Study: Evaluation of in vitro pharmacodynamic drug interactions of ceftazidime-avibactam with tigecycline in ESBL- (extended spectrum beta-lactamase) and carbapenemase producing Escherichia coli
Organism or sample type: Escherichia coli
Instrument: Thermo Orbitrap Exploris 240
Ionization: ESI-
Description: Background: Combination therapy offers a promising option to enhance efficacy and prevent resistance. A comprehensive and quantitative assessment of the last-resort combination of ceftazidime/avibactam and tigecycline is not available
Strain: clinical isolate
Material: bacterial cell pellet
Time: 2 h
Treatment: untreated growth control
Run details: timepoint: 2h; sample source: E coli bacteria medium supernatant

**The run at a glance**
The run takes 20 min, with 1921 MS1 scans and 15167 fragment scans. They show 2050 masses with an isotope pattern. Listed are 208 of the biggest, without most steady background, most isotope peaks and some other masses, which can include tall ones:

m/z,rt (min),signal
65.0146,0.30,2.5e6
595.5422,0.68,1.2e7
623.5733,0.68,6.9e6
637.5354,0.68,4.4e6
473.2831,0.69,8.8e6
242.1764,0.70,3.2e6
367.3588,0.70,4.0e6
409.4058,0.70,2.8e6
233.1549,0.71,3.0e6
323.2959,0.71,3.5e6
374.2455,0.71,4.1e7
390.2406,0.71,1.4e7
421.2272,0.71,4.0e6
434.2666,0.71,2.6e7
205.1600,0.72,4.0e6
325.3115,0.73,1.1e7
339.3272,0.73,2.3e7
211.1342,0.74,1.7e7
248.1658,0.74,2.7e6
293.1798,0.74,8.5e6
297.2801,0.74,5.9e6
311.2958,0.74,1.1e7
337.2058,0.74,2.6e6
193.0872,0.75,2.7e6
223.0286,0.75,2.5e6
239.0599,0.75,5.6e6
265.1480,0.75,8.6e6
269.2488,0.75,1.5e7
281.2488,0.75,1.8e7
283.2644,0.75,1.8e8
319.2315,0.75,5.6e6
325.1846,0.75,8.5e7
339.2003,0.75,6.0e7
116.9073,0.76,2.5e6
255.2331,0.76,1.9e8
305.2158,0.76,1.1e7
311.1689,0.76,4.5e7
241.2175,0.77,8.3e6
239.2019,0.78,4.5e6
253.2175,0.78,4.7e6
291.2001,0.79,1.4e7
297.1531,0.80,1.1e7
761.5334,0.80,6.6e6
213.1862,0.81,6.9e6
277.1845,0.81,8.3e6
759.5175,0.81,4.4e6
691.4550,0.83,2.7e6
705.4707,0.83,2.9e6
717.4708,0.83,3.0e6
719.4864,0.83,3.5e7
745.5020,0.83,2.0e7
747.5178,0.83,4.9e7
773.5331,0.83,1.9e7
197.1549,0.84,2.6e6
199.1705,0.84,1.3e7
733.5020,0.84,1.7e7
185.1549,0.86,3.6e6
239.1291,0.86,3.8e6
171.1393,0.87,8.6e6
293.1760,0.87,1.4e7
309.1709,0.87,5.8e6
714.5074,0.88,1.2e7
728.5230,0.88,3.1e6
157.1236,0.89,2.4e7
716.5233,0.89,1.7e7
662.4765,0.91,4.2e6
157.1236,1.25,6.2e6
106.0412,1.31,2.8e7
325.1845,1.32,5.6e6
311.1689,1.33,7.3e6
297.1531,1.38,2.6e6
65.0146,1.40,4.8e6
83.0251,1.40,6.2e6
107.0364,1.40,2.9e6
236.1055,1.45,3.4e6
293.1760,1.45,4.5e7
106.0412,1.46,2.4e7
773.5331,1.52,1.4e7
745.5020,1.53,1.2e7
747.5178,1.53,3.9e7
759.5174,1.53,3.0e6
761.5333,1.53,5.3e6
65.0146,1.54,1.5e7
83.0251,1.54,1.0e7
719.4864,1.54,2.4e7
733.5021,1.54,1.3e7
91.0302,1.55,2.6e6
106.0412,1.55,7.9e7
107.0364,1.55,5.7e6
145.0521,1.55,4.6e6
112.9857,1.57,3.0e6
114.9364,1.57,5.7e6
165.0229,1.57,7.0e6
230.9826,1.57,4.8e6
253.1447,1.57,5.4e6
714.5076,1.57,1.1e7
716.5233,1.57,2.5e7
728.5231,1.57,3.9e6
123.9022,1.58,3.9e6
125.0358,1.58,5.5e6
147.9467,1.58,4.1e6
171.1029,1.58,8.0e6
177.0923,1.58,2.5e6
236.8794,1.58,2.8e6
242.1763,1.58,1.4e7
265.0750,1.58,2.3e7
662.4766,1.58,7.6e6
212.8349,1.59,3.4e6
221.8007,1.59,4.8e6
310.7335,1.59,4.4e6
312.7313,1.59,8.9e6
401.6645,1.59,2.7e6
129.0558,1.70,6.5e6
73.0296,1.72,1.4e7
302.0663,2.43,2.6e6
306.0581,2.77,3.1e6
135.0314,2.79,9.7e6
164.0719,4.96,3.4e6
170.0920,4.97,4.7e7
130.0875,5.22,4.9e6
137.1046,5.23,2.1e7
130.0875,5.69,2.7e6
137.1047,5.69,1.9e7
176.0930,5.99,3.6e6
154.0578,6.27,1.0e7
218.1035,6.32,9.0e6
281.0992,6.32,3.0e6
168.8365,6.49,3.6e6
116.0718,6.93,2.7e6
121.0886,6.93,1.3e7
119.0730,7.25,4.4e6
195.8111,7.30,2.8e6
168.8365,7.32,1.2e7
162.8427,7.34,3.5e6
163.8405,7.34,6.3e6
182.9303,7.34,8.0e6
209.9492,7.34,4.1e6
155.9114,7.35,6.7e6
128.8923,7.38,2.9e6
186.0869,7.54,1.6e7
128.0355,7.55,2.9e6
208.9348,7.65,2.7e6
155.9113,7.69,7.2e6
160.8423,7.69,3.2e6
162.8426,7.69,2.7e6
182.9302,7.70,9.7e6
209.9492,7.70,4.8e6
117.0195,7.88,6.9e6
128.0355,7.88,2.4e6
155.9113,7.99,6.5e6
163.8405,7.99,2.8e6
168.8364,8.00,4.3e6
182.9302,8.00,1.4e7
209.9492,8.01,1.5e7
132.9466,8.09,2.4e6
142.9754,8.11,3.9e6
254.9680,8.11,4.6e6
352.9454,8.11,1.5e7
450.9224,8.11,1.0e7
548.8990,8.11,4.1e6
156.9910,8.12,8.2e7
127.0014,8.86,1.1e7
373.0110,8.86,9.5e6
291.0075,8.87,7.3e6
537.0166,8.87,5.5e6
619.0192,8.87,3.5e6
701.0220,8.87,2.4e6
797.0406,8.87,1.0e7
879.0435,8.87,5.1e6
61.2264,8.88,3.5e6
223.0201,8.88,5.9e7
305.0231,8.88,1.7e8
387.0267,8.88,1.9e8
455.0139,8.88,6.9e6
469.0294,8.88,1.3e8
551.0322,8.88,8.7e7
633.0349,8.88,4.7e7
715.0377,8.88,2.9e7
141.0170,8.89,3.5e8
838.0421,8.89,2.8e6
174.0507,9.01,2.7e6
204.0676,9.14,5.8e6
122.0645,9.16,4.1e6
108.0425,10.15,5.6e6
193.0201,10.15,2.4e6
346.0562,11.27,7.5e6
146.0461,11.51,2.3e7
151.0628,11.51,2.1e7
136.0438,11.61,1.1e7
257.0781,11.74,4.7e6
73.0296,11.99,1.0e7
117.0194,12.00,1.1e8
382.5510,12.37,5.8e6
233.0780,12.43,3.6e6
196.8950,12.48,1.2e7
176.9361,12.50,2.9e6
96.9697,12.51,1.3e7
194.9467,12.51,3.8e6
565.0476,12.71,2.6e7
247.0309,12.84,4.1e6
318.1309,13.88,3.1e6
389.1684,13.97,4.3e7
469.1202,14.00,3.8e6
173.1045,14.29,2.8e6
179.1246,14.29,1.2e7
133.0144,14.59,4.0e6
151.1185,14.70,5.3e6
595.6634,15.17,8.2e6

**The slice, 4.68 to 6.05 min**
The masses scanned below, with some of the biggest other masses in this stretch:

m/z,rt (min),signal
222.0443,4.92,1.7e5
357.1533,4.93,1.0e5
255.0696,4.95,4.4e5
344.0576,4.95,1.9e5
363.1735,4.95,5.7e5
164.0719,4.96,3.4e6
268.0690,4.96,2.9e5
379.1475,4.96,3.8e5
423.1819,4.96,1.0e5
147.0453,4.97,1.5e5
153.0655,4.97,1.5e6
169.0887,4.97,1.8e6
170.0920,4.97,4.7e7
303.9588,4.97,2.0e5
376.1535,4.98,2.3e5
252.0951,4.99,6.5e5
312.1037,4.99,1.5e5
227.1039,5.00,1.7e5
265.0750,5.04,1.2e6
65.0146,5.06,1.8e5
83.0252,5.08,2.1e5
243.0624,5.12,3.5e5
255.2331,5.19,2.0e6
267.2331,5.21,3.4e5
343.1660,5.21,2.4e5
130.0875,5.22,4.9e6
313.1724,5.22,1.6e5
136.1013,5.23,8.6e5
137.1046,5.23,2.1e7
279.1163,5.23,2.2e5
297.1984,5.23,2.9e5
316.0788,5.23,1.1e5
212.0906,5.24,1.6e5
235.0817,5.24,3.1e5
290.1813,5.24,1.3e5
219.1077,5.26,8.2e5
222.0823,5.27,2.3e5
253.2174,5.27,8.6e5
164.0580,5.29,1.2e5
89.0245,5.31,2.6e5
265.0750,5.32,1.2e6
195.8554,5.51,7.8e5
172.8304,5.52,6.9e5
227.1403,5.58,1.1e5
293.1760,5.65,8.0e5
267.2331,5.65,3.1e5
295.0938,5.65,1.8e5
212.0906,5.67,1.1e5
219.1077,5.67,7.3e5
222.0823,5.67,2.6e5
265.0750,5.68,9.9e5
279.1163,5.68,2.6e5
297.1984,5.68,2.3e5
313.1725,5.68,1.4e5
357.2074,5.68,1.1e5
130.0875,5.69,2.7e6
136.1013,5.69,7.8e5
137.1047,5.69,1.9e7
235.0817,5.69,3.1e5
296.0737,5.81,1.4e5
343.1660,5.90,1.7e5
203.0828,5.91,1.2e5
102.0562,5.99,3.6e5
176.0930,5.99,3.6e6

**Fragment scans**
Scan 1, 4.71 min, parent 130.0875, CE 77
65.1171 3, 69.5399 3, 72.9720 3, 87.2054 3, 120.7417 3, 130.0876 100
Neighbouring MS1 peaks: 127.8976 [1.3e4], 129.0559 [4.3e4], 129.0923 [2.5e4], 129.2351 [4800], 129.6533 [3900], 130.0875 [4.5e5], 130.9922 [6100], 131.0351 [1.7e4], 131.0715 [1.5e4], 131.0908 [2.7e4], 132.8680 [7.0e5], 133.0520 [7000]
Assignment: Ion formula C6H12NO2-; adduct and structure open. A better scan would help confirm this.

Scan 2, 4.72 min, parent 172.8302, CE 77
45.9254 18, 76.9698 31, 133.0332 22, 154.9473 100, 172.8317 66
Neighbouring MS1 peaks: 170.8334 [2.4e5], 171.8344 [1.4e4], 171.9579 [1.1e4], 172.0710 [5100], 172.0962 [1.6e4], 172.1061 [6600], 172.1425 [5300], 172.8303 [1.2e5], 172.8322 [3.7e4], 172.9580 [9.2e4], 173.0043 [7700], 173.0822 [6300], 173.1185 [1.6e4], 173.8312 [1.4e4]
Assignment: Likely inorganic or metal-containing ion. The spectrum may be mixed.

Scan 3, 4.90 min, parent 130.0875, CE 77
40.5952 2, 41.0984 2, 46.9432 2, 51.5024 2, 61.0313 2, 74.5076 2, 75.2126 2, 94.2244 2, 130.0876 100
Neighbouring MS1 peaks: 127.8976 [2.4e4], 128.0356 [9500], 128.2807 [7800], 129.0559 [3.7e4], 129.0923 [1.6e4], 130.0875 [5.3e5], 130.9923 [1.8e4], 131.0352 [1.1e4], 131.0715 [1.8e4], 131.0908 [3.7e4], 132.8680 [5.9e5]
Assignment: Ion formula C6H12NO2-; adduct and structure open. A better scan would help confirm this.

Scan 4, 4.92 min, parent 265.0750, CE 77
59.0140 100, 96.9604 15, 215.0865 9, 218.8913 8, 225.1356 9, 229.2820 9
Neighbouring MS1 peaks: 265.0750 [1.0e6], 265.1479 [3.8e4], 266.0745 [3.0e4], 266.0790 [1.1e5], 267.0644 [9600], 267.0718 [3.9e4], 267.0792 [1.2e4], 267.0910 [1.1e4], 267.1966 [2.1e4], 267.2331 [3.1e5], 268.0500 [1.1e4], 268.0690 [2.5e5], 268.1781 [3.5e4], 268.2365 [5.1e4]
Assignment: Best ion formula, uncertain: C10H17O6S-.
Fragment ions:
- 59.0140 C2H3O2-
- 96.9604 HO4S- (loss of C10H16O2)

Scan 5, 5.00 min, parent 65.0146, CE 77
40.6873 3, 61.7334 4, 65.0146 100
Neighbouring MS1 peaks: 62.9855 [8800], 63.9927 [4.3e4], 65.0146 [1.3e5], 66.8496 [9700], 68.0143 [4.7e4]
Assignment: Best ion formula, uncertain: C3HN2-. A better scan would help confirm this.

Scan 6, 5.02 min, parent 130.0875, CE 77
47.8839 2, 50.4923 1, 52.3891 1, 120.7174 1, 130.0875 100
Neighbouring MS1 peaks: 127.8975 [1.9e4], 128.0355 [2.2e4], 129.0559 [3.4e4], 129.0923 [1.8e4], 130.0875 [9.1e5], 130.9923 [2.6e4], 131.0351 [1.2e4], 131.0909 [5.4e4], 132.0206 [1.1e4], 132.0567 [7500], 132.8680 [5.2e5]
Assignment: Ion formula C6H12NO2-; adduct and structure open. A better scan would help confirm this.

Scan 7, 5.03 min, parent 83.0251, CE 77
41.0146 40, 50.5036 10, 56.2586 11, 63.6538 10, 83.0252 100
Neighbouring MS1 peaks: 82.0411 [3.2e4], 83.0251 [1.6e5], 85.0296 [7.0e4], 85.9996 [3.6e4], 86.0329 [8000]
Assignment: Ion formula C3H3N2O-; adduct and structure open. A better scan would help confirm this.
Possible structures for C3H4N2O [M-H]- (probability):
- 1,3-Dihydroimidazol-2-one, O=c1[nH]cc[nH]1 (0.26)
- Cyanoacetamide, N#CCC(N)=O (0.05)
- 4H-1,3-oxazol-5-imine, N=C1CN=CO1 (0.04)
- something else (0.65)

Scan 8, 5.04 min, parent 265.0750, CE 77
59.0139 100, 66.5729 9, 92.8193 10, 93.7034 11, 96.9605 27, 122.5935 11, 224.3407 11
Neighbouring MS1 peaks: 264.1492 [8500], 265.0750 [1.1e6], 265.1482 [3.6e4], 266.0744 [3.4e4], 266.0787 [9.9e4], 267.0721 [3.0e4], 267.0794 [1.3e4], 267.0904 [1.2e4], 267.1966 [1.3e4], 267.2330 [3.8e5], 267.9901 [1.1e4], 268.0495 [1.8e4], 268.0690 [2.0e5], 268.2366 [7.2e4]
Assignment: Likely formula C10H18O6S ([M-H]-, ion C10H17O6S-). A better scan would help confirm this.
Fragment ions:
- 59.0139 C2H3O2-
- 96.9605 HO4S- (loss of C10H16O2)

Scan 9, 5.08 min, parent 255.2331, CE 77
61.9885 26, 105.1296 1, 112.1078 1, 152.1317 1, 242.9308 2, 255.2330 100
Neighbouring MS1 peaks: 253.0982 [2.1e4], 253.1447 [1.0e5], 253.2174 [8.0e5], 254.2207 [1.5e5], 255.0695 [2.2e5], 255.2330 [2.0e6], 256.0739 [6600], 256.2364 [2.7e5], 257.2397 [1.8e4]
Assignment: Best ion formula, uncertain: C16H31O2-.

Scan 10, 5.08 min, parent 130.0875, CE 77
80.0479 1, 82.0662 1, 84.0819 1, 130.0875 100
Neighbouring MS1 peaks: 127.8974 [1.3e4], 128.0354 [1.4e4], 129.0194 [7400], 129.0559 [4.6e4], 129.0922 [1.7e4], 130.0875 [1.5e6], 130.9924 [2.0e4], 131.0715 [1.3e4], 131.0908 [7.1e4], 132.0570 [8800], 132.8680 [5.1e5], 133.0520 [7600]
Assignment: Ion formula C6H12NO2-; adduct and structure open.
Fragment ions:
- 82.0662 C5H8N- (loss of CH4O2)
- 84.0819 C5H10N- (loss of CH2O2)
- 130.0875 C6H12NO2- (precursor)

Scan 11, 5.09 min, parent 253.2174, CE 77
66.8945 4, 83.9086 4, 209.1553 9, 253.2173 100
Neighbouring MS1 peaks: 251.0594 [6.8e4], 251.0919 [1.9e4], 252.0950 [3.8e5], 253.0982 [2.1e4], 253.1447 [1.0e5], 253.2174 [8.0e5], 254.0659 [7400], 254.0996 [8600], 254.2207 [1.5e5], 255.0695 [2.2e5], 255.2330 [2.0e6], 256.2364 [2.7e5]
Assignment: Tentatively the lipid FA 16:1 (C16H30O2, [M-H]-).
Fragment ions:
- 209.1553 C13H21O2- (loss of C3H8)
- 253.2173 C16H29O2- (precursor)

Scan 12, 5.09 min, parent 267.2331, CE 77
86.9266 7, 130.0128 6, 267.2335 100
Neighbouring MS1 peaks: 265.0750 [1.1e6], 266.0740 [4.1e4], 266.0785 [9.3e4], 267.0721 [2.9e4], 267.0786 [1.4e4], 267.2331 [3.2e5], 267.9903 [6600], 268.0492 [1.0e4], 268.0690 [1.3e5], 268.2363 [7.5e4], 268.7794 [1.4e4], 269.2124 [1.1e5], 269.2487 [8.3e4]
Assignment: Best ion formula, uncertain: C17H31O2-. A better scan would help confirm this.

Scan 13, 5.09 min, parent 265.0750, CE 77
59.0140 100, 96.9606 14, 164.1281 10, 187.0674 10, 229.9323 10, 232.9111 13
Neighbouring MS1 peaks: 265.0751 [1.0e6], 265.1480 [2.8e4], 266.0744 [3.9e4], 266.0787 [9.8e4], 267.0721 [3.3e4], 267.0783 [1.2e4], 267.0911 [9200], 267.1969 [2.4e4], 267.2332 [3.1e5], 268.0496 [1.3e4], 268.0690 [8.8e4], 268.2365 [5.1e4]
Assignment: Best ion formula, uncertain: C10H17O6S-.
Fragment ions:
- 59.0140 C2H3O2-
- 96.9606 HO4S- (loss of C10H16O2)

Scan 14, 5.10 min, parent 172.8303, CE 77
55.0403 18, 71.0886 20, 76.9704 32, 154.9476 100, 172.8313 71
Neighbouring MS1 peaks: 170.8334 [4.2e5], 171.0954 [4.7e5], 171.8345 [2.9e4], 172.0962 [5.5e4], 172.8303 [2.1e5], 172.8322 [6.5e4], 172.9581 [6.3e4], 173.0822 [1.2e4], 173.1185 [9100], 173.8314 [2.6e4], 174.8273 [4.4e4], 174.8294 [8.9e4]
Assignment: Likely inorganic or metal-containing ion.

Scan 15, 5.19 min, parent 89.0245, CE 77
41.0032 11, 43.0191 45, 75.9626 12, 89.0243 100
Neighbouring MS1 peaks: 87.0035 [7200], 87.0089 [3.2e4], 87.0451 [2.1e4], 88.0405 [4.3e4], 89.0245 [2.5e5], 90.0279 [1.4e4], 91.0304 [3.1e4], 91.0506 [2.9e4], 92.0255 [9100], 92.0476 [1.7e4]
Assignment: Ion formula C3H5O3-; adduct and structure open.
Fragment ions:
- 41.0032 C2HO- (loss of CH4O2)
- 43.0191 C2H3O- (loss of CH2O2)
- 89.0243 C3H5O3- (precursor)

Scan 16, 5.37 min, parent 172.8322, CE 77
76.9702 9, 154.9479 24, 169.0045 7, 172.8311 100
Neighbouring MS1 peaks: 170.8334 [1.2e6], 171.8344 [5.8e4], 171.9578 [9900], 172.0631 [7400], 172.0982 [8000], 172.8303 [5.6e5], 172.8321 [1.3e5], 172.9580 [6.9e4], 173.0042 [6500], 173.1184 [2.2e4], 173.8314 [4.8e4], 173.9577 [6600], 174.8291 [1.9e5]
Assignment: Likely inorganic or metal-containing ion. A better scan would help confirm this.

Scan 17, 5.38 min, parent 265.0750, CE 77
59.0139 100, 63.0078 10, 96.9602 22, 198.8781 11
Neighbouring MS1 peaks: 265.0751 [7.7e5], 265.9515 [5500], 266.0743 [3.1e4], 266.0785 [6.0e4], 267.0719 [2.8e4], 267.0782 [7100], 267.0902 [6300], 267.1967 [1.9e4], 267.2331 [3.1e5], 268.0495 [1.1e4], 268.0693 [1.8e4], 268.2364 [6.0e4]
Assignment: Best ion formula, uncertain: C10H17O6S-.
Fragment ions:
- 59.0139 C2H3O2-
- 63.0078 CH3O3-
- 96.9602 HO4S- (loss of C10H16O2)

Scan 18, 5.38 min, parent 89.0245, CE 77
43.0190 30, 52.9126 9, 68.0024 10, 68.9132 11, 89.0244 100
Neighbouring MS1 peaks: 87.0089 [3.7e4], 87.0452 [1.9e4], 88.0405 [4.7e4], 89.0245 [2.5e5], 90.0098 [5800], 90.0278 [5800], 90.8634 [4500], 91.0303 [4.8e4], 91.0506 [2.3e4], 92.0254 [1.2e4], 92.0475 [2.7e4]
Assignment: Ion formula C3H5O3-; adduct and structure open.

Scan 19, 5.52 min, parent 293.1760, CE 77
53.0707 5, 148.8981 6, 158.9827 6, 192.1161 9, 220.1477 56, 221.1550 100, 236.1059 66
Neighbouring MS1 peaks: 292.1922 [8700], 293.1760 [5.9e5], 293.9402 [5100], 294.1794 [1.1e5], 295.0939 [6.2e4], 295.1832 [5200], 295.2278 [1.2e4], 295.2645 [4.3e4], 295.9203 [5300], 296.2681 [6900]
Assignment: Ion C17H25O4-; neutral C15H22O2, RDBE 5; structure open.
Fragment ions:
- 220.1477 C14H20O2-•
- 221.1550 C14H21O2- (loss of C3H4O2)
- 236.1059 C13H16O4-•

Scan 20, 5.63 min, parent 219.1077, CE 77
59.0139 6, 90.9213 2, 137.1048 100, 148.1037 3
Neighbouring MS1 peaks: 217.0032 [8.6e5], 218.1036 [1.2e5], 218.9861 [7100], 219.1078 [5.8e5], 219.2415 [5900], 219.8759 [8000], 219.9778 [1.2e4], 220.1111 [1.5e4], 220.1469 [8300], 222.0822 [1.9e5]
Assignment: Best ion formula, uncertain: C9H16NO5-. The selected precursor is its M+1 isotope peak.

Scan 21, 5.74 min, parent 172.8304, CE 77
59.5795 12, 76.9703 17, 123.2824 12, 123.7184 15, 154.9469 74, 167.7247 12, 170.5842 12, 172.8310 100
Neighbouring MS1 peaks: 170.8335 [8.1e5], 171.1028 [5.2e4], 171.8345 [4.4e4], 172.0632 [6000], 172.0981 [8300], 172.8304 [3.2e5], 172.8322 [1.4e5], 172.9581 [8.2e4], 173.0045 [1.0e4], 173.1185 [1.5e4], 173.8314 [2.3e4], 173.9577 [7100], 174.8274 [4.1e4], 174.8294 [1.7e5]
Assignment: Likely inorganic or metal-containing ion. A better scan would help confirm this.

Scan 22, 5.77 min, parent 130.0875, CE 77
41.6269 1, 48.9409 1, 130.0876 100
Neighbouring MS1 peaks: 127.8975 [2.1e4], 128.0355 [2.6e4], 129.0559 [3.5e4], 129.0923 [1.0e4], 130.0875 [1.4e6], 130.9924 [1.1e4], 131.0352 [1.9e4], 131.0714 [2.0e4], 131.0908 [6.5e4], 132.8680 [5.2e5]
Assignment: Ion formula C6H12NO2-; adduct and structure open. A better scan would help confirm this.

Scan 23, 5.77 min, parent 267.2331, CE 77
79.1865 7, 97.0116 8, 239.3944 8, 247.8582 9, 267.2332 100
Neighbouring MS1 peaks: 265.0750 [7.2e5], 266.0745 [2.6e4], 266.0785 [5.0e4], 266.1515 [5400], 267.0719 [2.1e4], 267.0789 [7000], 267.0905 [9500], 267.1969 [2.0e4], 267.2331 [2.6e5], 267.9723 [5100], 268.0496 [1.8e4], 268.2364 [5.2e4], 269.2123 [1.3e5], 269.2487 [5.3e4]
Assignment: Best ion formula, uncertain: C17H31O2-. A better scan would help confirm this.

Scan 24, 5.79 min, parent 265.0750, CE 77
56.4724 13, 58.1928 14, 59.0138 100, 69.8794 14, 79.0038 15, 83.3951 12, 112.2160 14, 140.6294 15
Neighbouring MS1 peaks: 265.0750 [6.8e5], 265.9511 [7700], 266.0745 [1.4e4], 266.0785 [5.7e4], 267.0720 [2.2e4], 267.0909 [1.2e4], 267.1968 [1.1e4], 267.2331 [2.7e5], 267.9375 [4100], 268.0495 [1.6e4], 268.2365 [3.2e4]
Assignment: Best ion formula, uncertain: C10H17O6S-.
Fragment ions:
- 59.0138 C2H3O2-

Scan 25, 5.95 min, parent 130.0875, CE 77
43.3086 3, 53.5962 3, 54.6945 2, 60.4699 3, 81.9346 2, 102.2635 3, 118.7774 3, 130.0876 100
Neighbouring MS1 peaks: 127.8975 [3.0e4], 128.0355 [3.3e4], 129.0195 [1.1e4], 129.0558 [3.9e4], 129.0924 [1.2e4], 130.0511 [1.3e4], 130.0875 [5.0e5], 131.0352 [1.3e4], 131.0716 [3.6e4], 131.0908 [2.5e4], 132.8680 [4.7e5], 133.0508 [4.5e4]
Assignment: Ion formula C6H12NO2-; adduct and structure open. A better scan would help confirm this.

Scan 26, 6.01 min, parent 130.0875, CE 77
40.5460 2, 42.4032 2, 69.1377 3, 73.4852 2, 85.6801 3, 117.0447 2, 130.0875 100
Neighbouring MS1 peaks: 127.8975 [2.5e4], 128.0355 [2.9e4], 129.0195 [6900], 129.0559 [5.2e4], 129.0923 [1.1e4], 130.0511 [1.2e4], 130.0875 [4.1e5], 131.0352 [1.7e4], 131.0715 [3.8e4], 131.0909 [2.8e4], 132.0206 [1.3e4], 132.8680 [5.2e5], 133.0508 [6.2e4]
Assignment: Ion formula C6H12NO2-; adduct and structure open. A better scan would help confirm this.

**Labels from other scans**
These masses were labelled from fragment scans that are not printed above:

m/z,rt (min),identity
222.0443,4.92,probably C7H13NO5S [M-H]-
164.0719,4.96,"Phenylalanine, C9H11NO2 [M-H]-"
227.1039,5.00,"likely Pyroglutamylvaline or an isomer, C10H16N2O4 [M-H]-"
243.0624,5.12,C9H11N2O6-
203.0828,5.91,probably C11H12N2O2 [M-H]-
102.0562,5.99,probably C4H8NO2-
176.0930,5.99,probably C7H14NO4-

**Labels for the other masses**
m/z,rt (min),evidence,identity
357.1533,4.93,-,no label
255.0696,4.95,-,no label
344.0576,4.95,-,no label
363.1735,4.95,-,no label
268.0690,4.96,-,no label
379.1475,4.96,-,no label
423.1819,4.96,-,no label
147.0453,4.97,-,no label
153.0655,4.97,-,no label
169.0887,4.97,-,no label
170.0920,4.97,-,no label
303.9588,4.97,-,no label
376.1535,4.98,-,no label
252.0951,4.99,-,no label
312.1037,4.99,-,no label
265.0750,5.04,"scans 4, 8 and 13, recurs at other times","probably C10H18O6S [M-H]- (perhaps background, or a peak's tail)"
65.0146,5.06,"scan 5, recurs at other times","tentatively C3HN2- (perhaps background, or a peak's tail)"
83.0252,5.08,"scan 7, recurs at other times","probably C3H3N2O- (perhaps background, or a peak's tail)"
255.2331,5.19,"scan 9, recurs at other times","tentatively C16H31O2- (perhaps background, or a peak's tail)"
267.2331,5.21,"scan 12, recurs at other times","tentatively C17H31O2- (perhaps background, or a peak's tail)"
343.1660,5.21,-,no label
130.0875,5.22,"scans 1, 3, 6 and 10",probably C6H12NO2-
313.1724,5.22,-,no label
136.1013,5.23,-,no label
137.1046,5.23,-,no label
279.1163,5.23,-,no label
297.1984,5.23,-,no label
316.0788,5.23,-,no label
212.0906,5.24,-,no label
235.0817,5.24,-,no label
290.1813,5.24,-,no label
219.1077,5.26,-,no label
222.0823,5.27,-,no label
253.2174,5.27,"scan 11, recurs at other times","tentatively FA 16:1, C16H30O2 [M-H]- (perhaps background, or a peak's tail)"
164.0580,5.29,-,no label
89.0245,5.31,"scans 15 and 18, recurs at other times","C3H5O3- (perhaps background, or a peak's tail)"
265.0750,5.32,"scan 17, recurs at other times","tentatively C10H17O6S- (perhaps background, or a peak's tail)"
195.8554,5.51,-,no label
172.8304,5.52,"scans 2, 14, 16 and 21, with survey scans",probably an isotope peak of 170.8334
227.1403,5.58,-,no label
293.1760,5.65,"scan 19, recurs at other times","C17H25O4- (perhaps background, or a peak's tail)"
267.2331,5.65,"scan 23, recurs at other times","tentatively C17H31O2- (perhaps background, or a peak's tail)"
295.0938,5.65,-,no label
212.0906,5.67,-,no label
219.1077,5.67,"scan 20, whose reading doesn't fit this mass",no label
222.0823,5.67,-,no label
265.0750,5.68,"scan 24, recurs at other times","tentatively C10H17O6S- (perhaps background, or a peak's tail)"
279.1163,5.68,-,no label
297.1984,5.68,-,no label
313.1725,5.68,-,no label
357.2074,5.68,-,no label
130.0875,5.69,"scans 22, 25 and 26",probably C6H12NO2-
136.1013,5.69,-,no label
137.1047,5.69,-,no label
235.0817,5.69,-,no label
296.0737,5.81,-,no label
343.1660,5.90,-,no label